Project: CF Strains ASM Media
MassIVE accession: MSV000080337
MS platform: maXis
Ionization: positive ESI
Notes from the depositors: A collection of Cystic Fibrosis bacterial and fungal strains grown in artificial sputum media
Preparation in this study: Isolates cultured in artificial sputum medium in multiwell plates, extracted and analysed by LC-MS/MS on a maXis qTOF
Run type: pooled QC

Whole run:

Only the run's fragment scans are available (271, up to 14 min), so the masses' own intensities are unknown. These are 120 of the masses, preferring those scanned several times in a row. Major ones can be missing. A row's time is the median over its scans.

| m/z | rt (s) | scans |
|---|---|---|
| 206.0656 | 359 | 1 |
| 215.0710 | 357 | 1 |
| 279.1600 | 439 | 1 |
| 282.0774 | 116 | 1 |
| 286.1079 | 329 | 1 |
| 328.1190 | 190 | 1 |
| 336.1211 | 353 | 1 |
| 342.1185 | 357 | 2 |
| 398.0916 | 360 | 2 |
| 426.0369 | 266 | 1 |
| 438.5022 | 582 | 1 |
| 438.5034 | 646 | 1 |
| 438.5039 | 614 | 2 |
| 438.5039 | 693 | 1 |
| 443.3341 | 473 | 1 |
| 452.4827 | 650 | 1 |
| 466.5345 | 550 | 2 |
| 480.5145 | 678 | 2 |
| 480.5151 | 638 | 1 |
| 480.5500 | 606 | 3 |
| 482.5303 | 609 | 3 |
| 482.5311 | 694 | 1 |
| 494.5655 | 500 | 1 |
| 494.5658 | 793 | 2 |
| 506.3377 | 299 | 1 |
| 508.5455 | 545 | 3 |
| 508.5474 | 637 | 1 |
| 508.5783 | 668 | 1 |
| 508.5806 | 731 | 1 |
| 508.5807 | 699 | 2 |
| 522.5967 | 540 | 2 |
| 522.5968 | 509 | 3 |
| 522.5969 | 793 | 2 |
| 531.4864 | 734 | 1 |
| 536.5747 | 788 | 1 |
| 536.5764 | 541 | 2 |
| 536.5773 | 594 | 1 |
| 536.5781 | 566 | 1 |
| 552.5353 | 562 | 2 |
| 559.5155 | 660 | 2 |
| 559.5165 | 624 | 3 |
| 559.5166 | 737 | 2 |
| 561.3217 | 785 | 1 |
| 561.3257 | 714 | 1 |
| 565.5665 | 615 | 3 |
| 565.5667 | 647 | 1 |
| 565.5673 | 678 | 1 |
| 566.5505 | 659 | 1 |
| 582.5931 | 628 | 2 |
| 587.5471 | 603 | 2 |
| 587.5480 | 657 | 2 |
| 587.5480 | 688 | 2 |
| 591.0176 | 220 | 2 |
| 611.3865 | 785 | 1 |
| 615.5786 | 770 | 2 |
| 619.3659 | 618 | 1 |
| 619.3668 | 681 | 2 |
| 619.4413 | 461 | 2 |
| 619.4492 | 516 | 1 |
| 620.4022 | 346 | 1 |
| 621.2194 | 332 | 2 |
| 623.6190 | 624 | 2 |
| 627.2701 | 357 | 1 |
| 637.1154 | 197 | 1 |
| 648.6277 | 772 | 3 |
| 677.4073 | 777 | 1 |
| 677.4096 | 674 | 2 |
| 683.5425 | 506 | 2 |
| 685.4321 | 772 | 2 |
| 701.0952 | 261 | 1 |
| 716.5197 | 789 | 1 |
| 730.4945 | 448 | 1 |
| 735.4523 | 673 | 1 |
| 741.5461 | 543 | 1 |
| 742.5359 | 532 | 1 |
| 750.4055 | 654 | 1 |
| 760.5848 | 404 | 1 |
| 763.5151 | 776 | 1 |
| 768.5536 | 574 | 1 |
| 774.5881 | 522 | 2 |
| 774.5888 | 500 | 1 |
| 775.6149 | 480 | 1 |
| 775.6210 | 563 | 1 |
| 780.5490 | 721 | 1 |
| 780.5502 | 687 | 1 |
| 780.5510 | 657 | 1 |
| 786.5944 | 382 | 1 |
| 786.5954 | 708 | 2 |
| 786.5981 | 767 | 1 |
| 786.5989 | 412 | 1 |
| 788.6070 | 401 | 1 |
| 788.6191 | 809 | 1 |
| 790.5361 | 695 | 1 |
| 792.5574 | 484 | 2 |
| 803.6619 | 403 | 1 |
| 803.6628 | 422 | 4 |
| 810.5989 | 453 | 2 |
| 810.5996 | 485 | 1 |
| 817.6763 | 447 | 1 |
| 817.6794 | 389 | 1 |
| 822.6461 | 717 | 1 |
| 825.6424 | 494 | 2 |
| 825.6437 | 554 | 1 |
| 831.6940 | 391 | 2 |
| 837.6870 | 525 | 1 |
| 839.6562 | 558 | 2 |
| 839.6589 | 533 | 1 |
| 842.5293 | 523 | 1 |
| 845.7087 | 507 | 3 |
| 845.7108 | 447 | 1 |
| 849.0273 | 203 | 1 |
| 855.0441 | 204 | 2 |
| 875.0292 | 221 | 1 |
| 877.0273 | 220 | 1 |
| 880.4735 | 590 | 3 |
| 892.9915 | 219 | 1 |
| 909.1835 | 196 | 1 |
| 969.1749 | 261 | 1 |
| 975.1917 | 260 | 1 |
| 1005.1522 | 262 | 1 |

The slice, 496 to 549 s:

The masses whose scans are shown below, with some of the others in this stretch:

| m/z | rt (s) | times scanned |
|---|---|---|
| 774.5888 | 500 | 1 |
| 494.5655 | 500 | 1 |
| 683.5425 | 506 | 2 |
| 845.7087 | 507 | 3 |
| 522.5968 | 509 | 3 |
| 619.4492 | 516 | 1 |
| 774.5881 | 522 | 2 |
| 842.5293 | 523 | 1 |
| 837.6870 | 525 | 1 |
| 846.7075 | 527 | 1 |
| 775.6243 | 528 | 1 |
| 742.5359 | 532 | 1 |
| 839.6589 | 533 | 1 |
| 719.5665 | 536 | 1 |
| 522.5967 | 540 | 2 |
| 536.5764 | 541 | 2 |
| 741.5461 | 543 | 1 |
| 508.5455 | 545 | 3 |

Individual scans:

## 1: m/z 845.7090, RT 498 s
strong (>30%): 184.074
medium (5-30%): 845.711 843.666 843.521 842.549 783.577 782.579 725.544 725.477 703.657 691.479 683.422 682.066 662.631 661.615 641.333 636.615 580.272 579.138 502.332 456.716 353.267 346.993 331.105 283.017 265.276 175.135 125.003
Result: A weak lead: PC O-40:2, C48H94NO7P, [M+NH4]+.
Peak formulas, by exact mass:
m/z 184.074 C5H15NO4P+
m/z 845.711 C48H98N2O7P+ (precursor)

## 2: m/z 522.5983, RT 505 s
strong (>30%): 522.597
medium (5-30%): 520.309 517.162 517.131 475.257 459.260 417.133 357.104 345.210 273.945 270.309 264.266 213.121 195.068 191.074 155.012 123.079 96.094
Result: Tentative composition C36H76N+. This scan alone may not settle the call.

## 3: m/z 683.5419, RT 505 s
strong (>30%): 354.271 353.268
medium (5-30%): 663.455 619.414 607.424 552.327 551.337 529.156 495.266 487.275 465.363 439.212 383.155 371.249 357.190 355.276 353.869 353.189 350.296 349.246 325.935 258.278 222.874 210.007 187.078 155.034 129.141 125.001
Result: The ion is C38H76NaO8+. This scan alone may not settle the call.
Peak formulas, by exact mass:
m/z 155.034 C7H7O4+

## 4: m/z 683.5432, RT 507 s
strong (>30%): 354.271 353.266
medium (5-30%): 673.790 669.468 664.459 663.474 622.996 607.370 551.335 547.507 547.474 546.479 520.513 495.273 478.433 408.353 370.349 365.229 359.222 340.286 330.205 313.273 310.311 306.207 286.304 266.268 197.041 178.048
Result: The ion is C38H76NaO8+. This scan alone may not settle the call.

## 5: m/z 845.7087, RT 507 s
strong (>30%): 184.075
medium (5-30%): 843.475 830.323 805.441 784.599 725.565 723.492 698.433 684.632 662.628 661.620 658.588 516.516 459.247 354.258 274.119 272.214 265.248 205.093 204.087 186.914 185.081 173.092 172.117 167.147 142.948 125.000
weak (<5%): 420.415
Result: Tentative composition C48H98N2O7P+.
Peak formulas, by exact mass:
m/z 125.000 C2H6O4P+
m/z 173.092 C7H13N2O3+
m/z 274.119 C12H21NO4P+
m/z 516.516 C35H66NO+
m/z 658.588 C39H81NO4P+
m/z 662.628 C46H80NO+
m/z 684.632 C45H82NO3+

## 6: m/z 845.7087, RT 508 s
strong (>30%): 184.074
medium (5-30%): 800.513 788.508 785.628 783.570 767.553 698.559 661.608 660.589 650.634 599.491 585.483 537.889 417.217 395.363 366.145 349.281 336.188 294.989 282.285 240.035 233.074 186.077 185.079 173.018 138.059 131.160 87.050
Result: Likely the lipid PC O-40:2 (C48H94NO7P, [M+NH4]+).

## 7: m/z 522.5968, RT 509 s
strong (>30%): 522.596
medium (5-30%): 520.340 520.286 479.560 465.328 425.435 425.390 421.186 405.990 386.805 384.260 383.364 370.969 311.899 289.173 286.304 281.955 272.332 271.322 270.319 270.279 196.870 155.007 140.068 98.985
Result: Tentative composition C36H76N+. This scan alone may not settle the call.

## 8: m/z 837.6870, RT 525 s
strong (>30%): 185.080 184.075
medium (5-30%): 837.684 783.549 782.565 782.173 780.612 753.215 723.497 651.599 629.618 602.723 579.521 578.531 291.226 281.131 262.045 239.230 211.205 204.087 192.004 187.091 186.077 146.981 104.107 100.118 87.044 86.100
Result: Likely formula C49H93N2O6P ([M+H]+, ion C49H94N2O6P+).

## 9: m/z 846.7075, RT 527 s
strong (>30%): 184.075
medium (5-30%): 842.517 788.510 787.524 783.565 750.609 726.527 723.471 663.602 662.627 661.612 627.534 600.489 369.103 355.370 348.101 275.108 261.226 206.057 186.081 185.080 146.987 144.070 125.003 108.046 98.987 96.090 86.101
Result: A weak lead: PC O-40:2, C48H94NO7P, [M+NH4]+. What was isolated is the M+1 isotope of that ion.

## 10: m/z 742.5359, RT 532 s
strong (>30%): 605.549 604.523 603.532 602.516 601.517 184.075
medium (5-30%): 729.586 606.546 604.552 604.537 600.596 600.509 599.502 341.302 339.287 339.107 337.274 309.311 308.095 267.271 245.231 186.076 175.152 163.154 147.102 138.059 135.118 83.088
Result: Tentative composition C41H77NO8P+.
Peak formulas, by exact mass:
m/z 147.102 C7H15O3+
m/z 184.075 C12H10NO+
m/z 186.076 C8H12NO4+
m/z 337.274 C21H37O3+
m/z 339.287 C21H39O3+
m/z 599.502 C39H67O4+
m/z 600.509 C35H71NO4P+
m/z 601.517 C39H69O4+
m/z 602.516 C38H68NO4+
m/z 603.532 C39H71O4+
m/z 605.549 C39H73O4+
m/z 606.546 C38H72NO4+

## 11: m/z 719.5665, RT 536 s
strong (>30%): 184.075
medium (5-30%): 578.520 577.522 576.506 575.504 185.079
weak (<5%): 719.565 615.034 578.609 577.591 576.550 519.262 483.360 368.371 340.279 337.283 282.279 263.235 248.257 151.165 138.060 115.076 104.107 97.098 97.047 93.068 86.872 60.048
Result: A weak lead: SM 34:1;O3, C39H79N2O7P, [M+H]+.
Peak formulas, by exact mass:
m/z 184.075 C12H10NO+
m/z 719.565 C39H80N2O7P+ (precursor)

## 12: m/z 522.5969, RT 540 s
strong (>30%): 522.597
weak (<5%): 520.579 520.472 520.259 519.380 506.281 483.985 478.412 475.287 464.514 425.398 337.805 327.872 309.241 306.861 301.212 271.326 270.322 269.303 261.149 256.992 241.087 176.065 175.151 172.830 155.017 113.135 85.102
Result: Tentative composition C36H76N+.

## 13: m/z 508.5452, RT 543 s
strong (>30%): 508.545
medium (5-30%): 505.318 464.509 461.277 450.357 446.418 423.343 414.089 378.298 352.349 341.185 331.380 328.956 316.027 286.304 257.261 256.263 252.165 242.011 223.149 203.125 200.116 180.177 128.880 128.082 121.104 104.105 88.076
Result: Tentative composition C34H70NO+. This scan alone may not settle the call.

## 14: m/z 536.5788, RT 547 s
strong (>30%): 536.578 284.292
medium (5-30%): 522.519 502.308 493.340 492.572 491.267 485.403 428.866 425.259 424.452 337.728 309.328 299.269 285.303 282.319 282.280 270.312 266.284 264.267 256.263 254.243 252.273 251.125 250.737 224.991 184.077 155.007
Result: Tentative composition C36H74NO+.

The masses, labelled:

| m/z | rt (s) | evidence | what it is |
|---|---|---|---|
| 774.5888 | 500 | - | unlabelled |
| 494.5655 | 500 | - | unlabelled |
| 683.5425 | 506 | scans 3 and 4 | probably C38H76NaO8+ |
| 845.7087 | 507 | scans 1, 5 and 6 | likely PC O-40:2, C48H94NO7P [M+NH4]+ |
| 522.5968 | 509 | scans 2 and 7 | tentatively C36H76N+ |
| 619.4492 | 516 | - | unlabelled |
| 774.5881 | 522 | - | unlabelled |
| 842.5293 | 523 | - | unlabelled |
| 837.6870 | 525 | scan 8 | probably C49H93N2O6P [M+H]+ |
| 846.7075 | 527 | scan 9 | perhaps an isotope peak of C48H98N2O7P+ |
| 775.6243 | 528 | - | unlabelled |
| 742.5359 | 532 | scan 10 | tentatively C41H77NO8P+ |
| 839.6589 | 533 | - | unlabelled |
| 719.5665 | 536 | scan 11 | tentatively SM 34:1;O3, C39H79N2O7P [M+H]+ |
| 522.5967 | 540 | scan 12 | tentatively C36H76N+ |
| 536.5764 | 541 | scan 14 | tentatively C36H74NO+ |
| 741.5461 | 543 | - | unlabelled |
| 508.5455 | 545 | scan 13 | tentatively C34H70NO+ |